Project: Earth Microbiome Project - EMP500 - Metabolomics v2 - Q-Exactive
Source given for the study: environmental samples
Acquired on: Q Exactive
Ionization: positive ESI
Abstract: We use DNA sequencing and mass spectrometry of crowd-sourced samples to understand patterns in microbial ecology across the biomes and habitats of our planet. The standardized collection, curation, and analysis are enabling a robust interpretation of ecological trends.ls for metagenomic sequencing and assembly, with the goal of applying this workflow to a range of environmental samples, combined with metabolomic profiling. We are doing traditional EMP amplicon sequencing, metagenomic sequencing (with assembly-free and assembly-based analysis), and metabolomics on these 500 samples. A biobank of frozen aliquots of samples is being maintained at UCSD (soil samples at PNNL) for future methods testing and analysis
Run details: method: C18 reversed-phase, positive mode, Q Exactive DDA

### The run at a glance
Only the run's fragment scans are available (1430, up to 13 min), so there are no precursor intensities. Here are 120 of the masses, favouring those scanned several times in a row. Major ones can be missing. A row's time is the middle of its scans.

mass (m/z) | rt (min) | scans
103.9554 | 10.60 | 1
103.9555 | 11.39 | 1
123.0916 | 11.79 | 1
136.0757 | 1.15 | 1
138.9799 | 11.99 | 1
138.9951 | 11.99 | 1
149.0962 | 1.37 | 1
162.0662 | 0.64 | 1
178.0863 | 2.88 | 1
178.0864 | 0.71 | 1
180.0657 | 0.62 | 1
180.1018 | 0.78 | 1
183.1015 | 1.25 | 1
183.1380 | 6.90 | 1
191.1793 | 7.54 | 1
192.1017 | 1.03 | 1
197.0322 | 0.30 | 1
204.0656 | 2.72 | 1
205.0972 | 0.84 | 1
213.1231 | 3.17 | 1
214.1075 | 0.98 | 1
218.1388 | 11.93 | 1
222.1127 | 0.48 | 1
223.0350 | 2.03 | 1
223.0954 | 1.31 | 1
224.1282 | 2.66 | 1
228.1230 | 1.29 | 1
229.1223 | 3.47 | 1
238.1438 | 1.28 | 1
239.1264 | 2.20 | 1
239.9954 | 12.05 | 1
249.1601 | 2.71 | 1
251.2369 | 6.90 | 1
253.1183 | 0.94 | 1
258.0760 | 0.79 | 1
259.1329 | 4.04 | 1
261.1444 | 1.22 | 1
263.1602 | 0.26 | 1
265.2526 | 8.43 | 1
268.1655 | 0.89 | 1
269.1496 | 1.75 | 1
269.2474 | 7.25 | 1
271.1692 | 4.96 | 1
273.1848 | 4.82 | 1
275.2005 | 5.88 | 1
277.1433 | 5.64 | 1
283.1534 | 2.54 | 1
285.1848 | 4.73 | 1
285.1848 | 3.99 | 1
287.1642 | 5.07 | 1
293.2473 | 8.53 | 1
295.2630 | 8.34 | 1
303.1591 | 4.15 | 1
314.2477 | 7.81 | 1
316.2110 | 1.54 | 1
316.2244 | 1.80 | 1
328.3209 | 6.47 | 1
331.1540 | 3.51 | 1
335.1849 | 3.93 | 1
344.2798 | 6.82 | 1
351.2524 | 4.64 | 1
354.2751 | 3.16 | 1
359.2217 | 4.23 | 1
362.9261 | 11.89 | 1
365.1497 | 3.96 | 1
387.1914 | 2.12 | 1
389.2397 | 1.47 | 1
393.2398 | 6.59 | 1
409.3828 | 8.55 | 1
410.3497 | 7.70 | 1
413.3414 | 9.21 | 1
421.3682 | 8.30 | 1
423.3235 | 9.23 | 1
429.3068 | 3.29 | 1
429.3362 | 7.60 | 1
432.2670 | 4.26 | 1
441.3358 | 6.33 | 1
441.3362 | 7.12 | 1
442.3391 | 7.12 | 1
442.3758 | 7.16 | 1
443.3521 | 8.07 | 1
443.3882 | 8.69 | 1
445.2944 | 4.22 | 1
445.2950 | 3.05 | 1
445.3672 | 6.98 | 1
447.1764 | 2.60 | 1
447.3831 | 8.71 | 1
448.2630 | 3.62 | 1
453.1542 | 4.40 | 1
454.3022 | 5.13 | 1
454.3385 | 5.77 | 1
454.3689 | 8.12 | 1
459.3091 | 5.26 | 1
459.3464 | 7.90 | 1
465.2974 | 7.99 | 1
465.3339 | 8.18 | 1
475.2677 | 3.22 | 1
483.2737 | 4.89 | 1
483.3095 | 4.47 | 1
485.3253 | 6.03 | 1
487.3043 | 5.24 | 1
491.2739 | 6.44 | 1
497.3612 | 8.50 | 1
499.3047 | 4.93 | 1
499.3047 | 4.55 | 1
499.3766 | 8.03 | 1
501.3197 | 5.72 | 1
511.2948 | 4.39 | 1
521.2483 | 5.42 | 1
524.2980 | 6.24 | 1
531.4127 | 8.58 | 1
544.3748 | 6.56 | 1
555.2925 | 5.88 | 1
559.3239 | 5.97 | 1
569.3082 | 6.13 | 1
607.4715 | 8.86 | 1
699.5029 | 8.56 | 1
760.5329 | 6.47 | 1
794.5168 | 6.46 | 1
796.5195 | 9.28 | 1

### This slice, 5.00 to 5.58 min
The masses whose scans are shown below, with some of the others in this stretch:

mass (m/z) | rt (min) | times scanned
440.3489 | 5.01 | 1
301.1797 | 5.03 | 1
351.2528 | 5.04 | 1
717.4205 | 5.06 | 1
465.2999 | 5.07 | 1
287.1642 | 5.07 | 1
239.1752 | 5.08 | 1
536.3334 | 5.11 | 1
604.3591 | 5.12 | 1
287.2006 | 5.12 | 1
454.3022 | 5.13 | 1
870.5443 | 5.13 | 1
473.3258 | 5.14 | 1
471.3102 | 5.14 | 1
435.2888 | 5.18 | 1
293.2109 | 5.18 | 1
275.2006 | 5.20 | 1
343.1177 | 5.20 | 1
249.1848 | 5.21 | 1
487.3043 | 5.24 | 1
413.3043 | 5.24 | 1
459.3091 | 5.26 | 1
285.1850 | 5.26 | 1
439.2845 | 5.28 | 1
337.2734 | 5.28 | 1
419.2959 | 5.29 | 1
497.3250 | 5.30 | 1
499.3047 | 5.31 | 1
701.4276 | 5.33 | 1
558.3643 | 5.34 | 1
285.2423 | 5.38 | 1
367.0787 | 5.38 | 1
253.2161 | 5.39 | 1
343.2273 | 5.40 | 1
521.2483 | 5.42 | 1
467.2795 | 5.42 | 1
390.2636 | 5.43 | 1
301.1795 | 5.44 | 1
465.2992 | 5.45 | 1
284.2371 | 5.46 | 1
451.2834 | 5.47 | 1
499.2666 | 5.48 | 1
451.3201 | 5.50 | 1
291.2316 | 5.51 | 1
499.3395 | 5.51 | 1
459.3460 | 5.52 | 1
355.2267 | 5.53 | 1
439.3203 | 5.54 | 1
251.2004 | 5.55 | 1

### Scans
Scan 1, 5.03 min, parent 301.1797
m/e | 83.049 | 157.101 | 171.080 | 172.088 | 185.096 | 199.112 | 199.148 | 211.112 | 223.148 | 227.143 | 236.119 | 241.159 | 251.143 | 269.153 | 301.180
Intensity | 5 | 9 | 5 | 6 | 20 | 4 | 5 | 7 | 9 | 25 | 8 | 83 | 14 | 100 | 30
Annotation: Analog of Methyl jasmonate (CCC=CCC1C(=O)CCC1CC(=O)OC); mass difference +76.0313, +C6H4. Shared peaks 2, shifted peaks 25. Likely C19H24O3, observed as [M+H]+. The formula is firmer than the structure.
Peaks: 83.049 C5H7O+; 157.101 C12H13+; 171.080 C12H11O+; 185.096 C13H13O+; 199.112 C14H15O+; 199.148 C15H19+; 223.148 C17H19+; 227.143 C16H19O+; 241.159 C17H21O+; 251.143 C18H19O+; 269.153 C18H21O2+; 301.180 C19H25O3+ precursor

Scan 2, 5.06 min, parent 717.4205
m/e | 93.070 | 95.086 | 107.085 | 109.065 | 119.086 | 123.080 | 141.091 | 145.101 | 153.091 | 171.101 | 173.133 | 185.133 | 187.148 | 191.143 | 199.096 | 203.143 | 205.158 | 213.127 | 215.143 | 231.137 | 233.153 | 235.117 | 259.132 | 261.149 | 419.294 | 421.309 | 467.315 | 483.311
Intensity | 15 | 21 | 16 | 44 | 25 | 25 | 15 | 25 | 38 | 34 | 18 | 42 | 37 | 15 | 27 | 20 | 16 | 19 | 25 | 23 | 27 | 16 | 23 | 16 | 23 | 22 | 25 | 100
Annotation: Best ion formula, uncertain: C40H61O11+. Estimated probability 0.57.
Peaks: 93.070 C7H9+; 95.086 C7H11+; 107.085 C8H11+; 109.065 C7H9O+; 119.086 C9H11+; 123.080 C8H11O+; 141.091 C8H13O2+; 153.091 C9H13O2+; 171.101 C9H15O3+; 185.133 C14H17+; 187.148 C14H19+; 191.143 C13H19O+; 199.096 C10H15O4+; 203.143 C14H19O+; 205.158 C14H21O+; 213.127 C15H17O+; 215.143 C15H19O+; 231.137 C15H19O2+; 233.153 C15H21O2+; 235.117 C10H19O6+; 259.132 C16H19O3+; 261.149 C16H21O3+; 419.294 C29H39O2+; 421.309 C29H41O2+; 467.315 C30H43O4+; 483.311 C30H43O5+

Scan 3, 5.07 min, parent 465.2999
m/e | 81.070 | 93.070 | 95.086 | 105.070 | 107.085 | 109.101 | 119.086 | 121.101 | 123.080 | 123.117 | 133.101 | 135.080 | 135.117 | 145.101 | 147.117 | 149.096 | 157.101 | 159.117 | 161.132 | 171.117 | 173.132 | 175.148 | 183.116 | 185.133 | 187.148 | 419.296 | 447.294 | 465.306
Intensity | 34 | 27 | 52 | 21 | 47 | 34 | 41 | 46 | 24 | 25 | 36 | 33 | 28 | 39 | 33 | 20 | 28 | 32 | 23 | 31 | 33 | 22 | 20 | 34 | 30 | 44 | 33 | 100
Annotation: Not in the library, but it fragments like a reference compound (CC1(C(=O)O)CCC2(C)CCC3(C)C(=C2C1)CC(=O)C1C2(C)CCC(=O)C(C)(C)C2CCC13C) offset by -4.0313 = -H4. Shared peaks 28, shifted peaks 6. Formula C30H40O4, [M+H]+. Reads as four fewer hydrogens (two more double bonds or rings). The formula is firmer than the structure.
Peaks: 81.070 C6H9+; 93.070 C7H9+; 95.086 C7H11+; 105.070 C8H9+; 107.085 C8H11+; 109.101 C8H13+; 119.086 C9H11+; 123.080 C8H11O+; 135.080 C9H11O+; 149.096 C10H13O+; 157.101 C12H13+; 171.117 C13H15+; 175.148 C13H19+; 183.116 C14H15+; 185.133 C14H17+; 187.148 C14H19+; 419.296 C29H39O2+

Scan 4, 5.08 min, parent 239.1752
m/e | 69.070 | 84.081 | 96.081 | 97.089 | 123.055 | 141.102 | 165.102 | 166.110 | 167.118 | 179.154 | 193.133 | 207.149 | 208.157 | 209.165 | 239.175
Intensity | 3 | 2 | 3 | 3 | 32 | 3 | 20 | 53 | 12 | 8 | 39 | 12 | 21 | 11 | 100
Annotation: Ion C13H23N2O2+, likely [M+H]+ of C13H22N2O2; structure open. Estimated probability 0.83.
Peaks: 69.070 C5H9+; 84.081 C5H10N+; 96.081 C6H10N+; 123.055 C6H7N2O+; 141.102 C7H13N2O+; 165.102 C9H13N2O+; 166.110 C9H14N2O+•; 167.118 C9H15N2O+; 179.154 C11H19N2+; 193.133 C11H17N2O+; 207.149 C12H19N2O+; 208.157 C12H20N2O+•; 209.165 C12H21N2O+; 239.175 C13H23N2O2+ precursor
Possible structures for C13H22N2O2 [M+H]+ (probability): 1-methoxy-3,6-bis(2-methylpropyl)pyrazin-2-one, COn1c(CC(C)C)cnc(CC(C)C)c1=O, p=0.36; something else, p=0.64

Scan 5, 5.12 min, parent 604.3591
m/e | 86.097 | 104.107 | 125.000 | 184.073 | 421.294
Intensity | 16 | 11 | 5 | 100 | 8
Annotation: Composition C30H55NO9P+; not identified further. Estimated probability 0.93. Likely class: Glycerophospholipids.
Peaks: 86.097 C5H12N+; 104.107 C5H14NO+; 125.000 C2H6O4P+; 184.073 C5H15NO4P+; 421.294 C25H41O5+

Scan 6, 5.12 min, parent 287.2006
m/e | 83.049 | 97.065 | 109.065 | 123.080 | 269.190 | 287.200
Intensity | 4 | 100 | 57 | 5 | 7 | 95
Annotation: Level 2: 4-Androstene-3,17-dione | C19H26O2 | [M+H]+ | CC12CCC3C(CCC4=CC(=O)CCC43C)C1CCC2=O. Belongs to Lipids and lipid-like molecules > Steroids and steroid derivatives.
Peaks: 83.049 C5H7O+; 97.065 C6H9O+; 109.065 C7H9O+; 123.080 C8H11O+; 269.190 C19H25O+; 287.200 C19H27O2+ precursor

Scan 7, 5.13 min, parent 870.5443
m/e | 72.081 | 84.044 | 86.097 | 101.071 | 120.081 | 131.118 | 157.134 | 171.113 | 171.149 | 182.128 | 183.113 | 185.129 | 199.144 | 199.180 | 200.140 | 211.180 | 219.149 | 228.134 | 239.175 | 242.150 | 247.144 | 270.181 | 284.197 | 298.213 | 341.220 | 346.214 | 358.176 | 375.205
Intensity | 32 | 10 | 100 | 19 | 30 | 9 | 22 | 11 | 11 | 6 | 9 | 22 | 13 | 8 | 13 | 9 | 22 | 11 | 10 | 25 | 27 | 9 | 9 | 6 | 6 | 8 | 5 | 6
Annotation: Small ions: 171.149 C9H19N2O+, 171.113 C8H15N2O2+, 157.134 C8H17N2O+, 131.118 C6H15N2O+, 120.081 C8H10N+, 101.071 C4H9N2O+, 86.097 C5H12N+, 84.044 C4H6NO+, 72.081 C4H10N+. Possible markers: 120.081 (phenylalanine immonium), 86.097 (leucine or isoleucine immonium).

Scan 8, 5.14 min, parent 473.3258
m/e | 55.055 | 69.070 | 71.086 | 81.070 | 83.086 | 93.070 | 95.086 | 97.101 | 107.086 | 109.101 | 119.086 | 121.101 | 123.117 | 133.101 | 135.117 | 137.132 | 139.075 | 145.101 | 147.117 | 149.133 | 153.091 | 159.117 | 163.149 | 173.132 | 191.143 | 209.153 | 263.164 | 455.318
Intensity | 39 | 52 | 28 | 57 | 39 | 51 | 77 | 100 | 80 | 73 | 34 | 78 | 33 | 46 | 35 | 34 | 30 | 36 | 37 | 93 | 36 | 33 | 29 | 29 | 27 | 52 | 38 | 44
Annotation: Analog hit: Ergosterol peroxide | CC(C)C(C)C=CC(C)C1CCC2C1(C)CCC1C23C=CC2(CC(O)CCC12C)OO3 | [M+H]+ | delta +43.9898 | +CO2. (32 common, 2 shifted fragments) Ion C29H45O5+, neutral C29H44O5. Treat the relationship as a lead only.
Peaks: 55.055 C4H7+; 69.070 C5H9+; 81.070 C6H9+; 83.086 C6H11+; 93.070 C7H9+; 95.086 C7H11+; 97.101 C7H13+; 107.086 C8H11+; 109.101 C8H13+; 119.086 C9H11+; 137.132 C10H17+; 139.075 C8H11O2+; 149.133 C11H17+; 153.091 C9H13O2+; 163.149 C12H19+

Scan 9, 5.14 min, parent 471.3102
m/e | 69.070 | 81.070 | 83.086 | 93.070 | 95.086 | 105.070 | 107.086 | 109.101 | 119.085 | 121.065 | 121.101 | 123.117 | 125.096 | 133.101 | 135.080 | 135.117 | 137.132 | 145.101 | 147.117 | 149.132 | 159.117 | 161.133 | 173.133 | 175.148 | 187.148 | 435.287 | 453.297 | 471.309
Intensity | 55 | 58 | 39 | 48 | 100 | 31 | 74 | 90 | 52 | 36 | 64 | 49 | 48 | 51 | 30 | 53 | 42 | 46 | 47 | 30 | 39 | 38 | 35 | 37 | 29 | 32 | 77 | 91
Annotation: Composition C29H43O5+; not identified further. Estimated probability 0.93.
Peaks: 69.070 C5H9+; 81.070 C6H9+; 83.086 C6H11+; 93.070 C7H9+; 95.086 C7H11+; 105.070 C8H9+; 107.086 C8H11+; 109.101 C8H13+; 119.085 C9H11+; 121.065 C8H9O+; 125.096 C8H13O+; 135.080 C9H11O+; 137.132 C10H17+; 149.132 C11H17+; 175.148 C13H19+; 187.148 C14H19+; 471.309 C29H43O5+ precursor

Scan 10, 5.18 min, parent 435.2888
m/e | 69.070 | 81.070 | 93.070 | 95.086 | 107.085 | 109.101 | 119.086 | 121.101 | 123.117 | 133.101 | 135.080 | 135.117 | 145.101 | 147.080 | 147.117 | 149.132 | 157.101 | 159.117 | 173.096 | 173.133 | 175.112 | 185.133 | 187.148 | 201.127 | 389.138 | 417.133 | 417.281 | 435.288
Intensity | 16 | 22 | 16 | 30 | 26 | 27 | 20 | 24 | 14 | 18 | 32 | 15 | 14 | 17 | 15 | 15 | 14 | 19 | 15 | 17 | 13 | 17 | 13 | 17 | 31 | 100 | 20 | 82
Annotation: Best ion formula, uncertain: C29H39O3+. Another ion of the same compound would help confirm this. Estimated probability 0.55.
Peaks: 69.070 C5H9+; 81.070 C6H9+; 93.070 C7H9+; 95.086 C7H11+; 107.085 C8H11+; 109.101 C8H13+; 119.086 C9H11+; 135.080 C9H11O+; 147.080 C10H11O+; 149.132 C11H17+; 157.101 C12H13+; 173.096 C12H13O+; 175.112 C12H15O+; 185.133 C14H17+; 187.148 C14H19+; 201.127 C14H17O+; 435.288 C29H39O3+ precursor

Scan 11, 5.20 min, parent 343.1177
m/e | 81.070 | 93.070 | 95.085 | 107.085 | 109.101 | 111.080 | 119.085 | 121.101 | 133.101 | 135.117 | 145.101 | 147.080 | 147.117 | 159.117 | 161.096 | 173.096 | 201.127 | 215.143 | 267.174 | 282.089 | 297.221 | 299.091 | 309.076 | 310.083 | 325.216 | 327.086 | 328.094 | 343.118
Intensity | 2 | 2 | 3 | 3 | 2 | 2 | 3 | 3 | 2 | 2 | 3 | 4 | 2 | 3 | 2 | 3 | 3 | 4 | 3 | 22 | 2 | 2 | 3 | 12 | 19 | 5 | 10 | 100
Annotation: Ion C19H19O6+, likely [M+H]+ of C19H18O6; structure open. Estimated probability 1.00. Likely class: Flavonoids.
Peaks: 81.070 C6H9+; 93.070 C7H9+; 95.085 C7H11+; 107.085 C8H11+; 109.101 C8H13+; 111.080 C7H11O+; 119.085 C9H11+; 147.080 C10H11O+; 161.096 C11H13O+; 173.096 C12H13O+; 282.089 C17H14O4+•; 299.091 C17H15O5+; 309.076 C18H13O5+; 310.083 C18H14O5+•; 327.086 C18H15O6+; 328.094 C18H16O6+•; 343.118 C19H19O6+ precursor
Possible structures for C19H18O6 [M+H]+ (probability): Scutellarein tetramethyl ether, COc1ccc(-c2cc(=O)c3c(OC)c(OC)c(OC)cc3o2)cc1, p=0.18; COc1cc(OC)c2c(=O)cc(-c3ccc(OC)c(OC)c3)oc2c1, p=0.04; 7-hydroxy-5-methyl-2-(3,4,5-trimethoxyphenyl)chromen-4-one, COc1cc(-c2cc(=O)c3c(C)cc(O)cc3o2)cc(OC)c1OC, p=0.04; 5-hydroxy-7-methyl-2-(3,4,5-trimethoxyphenyl)chromen-4-one, COc1cc(-c2cc(=O)c3c(O)cc(C)cc3o2)cc(OC)c1OC, p=0.03; something else, p=0.71

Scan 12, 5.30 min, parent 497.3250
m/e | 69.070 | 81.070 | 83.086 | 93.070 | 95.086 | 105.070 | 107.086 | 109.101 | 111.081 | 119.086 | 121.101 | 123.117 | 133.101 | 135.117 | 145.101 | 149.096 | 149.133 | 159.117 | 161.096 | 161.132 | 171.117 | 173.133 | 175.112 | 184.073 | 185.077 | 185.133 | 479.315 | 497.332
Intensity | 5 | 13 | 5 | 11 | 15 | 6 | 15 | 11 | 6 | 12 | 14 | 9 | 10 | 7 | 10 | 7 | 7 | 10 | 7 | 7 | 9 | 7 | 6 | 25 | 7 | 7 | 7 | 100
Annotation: Losses from the precursor: H2O to 479.315. Small ions: 171.117 C13H15+, 149.133 C11H17+, 149.096 C10H13O+, 119.086 C9H11+, 111.081 C7H11O+, 109.101 C8H13+, 107.086 C8H11+, 105.070 C8H9+, 95.086 C7H11+, 93.070 C7H9+, 83.086 C6H11+, 81.070 C6H9+, 69.070 C5H9+.

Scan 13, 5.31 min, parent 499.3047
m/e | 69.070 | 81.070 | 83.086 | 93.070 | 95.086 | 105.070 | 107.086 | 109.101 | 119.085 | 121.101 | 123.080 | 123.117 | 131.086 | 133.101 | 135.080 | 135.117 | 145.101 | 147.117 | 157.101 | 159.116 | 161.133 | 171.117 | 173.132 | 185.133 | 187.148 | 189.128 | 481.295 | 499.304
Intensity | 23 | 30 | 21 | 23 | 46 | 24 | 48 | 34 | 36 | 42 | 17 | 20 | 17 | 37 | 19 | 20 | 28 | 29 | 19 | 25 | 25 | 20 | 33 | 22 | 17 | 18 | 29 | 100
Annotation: Composition C30H43O6+; not identified further. Estimated probability 1.00.
Peaks: 69.070 C5H9+; 81.070 C6H9+; 83.086 C6H11+; 93.070 C7H9+; 95.086 C7H11+; 105.070 C8H9+; 107.086 C8H11+; 109.101 C8H13+; 119.085 C9H11+; 123.080 C8H11O+; 131.086 C10H11+; 135.080 C9H11O+; 157.101 C12H13+; 171.117 C13H15+; 185.133 C14H17+; 187.148 C14H19+; 189.128 C13H17O+; 481.295 C30H41O5+; 499.304 C30H43O6+ precursor

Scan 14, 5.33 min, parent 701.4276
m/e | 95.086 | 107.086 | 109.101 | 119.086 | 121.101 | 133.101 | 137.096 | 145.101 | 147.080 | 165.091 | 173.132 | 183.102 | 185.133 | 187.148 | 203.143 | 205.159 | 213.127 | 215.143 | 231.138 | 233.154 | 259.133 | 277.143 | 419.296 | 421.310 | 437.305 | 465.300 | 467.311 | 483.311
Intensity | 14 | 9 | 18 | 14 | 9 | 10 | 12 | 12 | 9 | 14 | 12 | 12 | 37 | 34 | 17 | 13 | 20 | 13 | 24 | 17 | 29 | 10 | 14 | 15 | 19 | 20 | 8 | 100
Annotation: Small ions: 165.091 C10H13O2+, 147.080 C10H11O+, 137.096 C9H13O+, 119.086 C9H11+, 109.101 C8H13+, 107.086 C8H11+, 95.086 C7H11+. Formula candidates: C40H61O10+, score 0.13.

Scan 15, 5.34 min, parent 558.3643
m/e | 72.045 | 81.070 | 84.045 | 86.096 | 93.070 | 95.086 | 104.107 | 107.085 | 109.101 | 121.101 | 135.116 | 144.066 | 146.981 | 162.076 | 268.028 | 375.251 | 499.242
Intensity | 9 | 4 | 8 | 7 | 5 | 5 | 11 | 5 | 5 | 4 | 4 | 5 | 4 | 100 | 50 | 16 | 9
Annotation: Best ion formula, uncertain: C30H48N5O5+. Estimated probability 0.52.
Peaks: 72.045 C3H6NO+; 81.070 C6H9+; 84.045 C4H6NO+; 86.096 C5H12N+; 93.070 C7H9+; 95.086 C7H11+; 104.107 C5H14NO+; 107.085 C8H11+; 109.101 C8H13+; 144.066 C6H10NO3+; 162.076 C6H12NO4+; 375.251 C21H33N3O3+•

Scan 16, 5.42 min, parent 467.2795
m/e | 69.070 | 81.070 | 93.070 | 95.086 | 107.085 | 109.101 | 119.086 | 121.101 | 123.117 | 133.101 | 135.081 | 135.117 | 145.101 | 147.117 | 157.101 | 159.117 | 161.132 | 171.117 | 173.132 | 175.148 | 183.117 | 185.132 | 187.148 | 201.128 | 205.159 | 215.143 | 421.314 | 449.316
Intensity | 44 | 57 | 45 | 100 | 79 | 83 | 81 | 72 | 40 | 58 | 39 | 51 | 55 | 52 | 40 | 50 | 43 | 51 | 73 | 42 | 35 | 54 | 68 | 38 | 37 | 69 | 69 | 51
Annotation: Composition C29H39O5+; not identified further. Estimated probability 0.94.
Peaks: 69.070 C5H9+; 81.070 C6H9+; 93.070 C7H9+; 95.086 C7H11+; 107.085 C8H11+; 109.101 C8H13+; 119.086 C9H11+; 135.081 C9H11O+; 157.101 C12H13+; 171.117 C13H15+; 175.148 C13H19+; 183.117 C14H15+; 185.132 C14H17+; 187.148 C14H19+; 201.128 C14H17O+; 205.159 C14H21O+; 215.143 C15H19O+

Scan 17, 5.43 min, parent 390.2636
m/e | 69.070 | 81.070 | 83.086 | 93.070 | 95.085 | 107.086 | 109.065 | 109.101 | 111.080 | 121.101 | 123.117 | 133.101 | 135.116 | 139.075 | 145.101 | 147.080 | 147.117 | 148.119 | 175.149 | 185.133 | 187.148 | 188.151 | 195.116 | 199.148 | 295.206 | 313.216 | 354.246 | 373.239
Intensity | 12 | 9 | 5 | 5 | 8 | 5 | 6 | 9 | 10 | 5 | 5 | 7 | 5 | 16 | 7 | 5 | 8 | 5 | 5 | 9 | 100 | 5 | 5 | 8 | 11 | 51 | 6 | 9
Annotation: Composition C23H36NO4+; not identified further. Estimated probability 0.99.
Peaks: 69.070 C5H9+; 81.070 C6H9+; 83.086 C6H11+; 93.070 C7H9+; 95.085 C7H11+; 107.086 C8H11+; 109.065 C7H9O+; 109.101 C8H13+; 111.080 C7H11O+; 139.075 C8H11O2+; 147.080 C10H11O+; 175.149 C13H19+; 185.133 C14H17+; 187.148 C14H19+; 195.116 C15H15+; 199.148 C15H19+; 295.206 C21H27O+; 313.216 C21H29O2+

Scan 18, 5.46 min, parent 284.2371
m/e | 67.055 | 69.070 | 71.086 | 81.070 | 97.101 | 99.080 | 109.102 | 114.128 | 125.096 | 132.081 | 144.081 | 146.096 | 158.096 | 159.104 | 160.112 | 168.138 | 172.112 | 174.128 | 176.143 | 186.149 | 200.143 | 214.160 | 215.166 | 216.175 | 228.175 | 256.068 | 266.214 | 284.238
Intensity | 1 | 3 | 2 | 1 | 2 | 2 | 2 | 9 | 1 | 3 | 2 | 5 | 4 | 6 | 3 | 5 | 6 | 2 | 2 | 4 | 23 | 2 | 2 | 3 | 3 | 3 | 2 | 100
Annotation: Composition C20H30N+; not identified further. Estimated probability 0.94.
Peaks: 67.055 C5H7+; 69.070 C5H9+; 71.086 C5H11+; 81.070 C6H9+; 97.101 C7H13+; 109.102 C8H13+; 114.128 C7H16N+; 132.081 C9H10N+; 144.081 C10H10N+; 146.096 C10H12N+; 158.096 C11H12N+; 159.104 C11H13N+•; 160.112 C11H14N+; 172.112 C12H14N+; 174.128 C12H16N+; 176.143 C12H18N+; 200.143 C14H18N+; 214.160 C15H20N+; 216.175 C15H22N+; 228.175 C16H22N+; 284.238 C20H30N+ precursor

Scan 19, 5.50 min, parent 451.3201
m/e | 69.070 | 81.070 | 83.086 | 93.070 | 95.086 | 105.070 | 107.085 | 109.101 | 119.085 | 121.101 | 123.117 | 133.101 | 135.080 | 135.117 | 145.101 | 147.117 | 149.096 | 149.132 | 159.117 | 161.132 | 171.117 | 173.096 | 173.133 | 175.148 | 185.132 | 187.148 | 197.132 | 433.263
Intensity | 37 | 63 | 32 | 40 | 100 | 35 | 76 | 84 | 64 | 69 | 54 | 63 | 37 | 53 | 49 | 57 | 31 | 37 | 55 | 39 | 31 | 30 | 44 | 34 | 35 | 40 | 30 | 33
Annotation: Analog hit: a known compound | CC(=CCCC(C)C1CCC2(C)C3=CCC4C(C)(C)C(=O)CCC4(C)C3CCC12C)C(=O)O | [M+H]+ | delta -4.0313 | -H4. (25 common, 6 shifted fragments) Ion C30H43O3+, neutral C30H42O3. The link is tentative.
Peaks: 69.070 C5H9+; 81.070 C6H9+; 83.086 C6H11+; 93.070 C7H9+; 95.086 C7H11+; 105.070 C8H9+; 107.085 C8H11+; 109.101 C8H13+; 119.085 C9H11+; 149.096 C10H13O+; 149.132 C11H17+; 171.117 C13H15+; 175.148 C13H19+; 185.132 C14H17+; 187.148 C14H19+; 197.132 C15H17+

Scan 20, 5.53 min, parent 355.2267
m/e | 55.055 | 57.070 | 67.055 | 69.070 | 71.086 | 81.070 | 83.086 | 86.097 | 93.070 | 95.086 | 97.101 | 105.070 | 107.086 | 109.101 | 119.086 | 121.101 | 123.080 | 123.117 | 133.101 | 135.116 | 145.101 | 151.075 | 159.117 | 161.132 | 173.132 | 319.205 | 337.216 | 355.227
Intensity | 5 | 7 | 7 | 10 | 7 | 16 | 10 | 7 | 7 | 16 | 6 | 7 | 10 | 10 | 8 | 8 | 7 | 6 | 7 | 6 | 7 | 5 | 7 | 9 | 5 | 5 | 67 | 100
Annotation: Formula only (level 4): ion C23H31O3+; adduct uncertain.
Peaks: 55.055 C4H7+; 57.070 C4H9+; 67.055 C5H7+; 69.070 C5H9+; 71.086 C5H11+; 81.070 C6H9+; 83.086 C6H11+; 93.070 C7H9+; 95.086 C7H11+; 97.101 C7H13+; 105.070 C8H9+; 107.086 C8H11+; 109.101 C8H13+; 119.086 C9H11+; 123.080 C8H11O+; 151.075 C9H11O2+; 319.205 C23H27O+; 337.216 C23H29O2+; 355.227 C23H31O3+ precursor

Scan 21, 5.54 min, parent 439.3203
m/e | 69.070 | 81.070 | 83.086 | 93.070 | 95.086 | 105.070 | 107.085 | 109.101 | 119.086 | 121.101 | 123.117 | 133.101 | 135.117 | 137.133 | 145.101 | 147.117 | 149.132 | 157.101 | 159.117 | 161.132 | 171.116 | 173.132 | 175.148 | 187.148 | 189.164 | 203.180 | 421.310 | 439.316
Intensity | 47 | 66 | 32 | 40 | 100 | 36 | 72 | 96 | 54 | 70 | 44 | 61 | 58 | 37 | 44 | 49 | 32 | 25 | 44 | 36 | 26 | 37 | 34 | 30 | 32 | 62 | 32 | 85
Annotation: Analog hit: 3-O-acetyl-11-hydroxy-beta-boswellic acid | CC(=O)OC1CCC2(C)C(CCC3(C)C2C(O)C=C2C4C(C)C(C)CCC4(C)CCC23C)C1(C)C(=O)O | [M+H-H2O]+ | delta -58.0419 | -C3H6O. (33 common, 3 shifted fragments) Ion formula C29H43O3+. The link is tentative.
Peaks: 69.070 C5H9+; 81.070 C6H9+; 93.070 C7H9+; 95.086 C7H11+; 105.070 C8H9+; 107.085 C8H11+; 109.101 C8H13+; 119.086 C9H11+; 137.133 C10H17+; 149.132 C11H17+; 157.101 C12H13+; 171.116 C13H15+; 175.148 C13H19+; 187.148 C14H19+; 189.164 C14H21+; 203.180 C15H23+; 439.316 C29H43O3+ precursor

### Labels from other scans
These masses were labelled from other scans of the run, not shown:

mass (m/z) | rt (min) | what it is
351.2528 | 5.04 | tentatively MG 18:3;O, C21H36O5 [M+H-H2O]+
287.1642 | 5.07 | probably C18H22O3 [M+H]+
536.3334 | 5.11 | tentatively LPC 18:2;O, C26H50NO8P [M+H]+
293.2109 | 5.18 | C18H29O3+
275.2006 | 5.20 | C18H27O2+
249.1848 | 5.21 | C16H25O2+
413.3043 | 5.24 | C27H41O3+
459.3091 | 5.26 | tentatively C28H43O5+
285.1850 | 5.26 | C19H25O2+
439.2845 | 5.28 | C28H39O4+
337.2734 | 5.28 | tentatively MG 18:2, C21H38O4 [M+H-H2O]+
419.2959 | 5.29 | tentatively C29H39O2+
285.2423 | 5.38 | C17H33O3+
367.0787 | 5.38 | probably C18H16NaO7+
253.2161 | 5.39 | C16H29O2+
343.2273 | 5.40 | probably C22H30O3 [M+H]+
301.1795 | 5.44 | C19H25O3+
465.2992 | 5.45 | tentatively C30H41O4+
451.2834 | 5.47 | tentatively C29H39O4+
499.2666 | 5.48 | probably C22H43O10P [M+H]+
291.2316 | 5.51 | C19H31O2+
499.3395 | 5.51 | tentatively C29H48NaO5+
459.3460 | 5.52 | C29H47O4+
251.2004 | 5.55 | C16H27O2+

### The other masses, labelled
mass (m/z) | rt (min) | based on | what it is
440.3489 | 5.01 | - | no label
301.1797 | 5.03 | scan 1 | probably C19H24O3 [M+H]+
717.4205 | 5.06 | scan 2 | tentatively C40H61O11+
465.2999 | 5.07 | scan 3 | probably C30H40O4 [M+H]+
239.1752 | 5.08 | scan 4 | probably C13H22N2O2 [M+H]+
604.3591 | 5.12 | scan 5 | C30H55NO9P+
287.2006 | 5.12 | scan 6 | putatively 4-Androstene-3,17-dione, C19H26O2 [M+H]+
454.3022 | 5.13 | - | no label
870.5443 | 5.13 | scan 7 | no label
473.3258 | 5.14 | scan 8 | probably C29H44O5 [M+H]+
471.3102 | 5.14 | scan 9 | C29H43O5+
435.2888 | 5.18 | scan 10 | tentatively C29H39O3+
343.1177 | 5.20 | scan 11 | probably C19H18O6 [M+H]+
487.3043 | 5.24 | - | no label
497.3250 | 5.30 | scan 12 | no label
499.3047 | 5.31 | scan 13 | C30H43O6+
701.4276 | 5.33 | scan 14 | no label
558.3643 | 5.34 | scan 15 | tentatively C30H48N5O5+
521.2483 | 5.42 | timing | probably [M+Na]+ of the molecule that gives 499.2666 (C22H43O10P)
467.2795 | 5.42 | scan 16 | C29H39O5+
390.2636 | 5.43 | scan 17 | C23H36NO4+
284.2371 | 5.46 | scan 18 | C20H30N+
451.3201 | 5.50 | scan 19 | probably C30H42O3 [M+H]+
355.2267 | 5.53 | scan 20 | C23H31O3+
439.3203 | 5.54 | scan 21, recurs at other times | C29H43O3+ (perhaps background, or a peak's tail)

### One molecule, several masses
- At 5.48 min, 2 masses probably come from one molecule, C22H43O10P: 499.2666 [M+H]+ and 521.2483 [M+Na]+.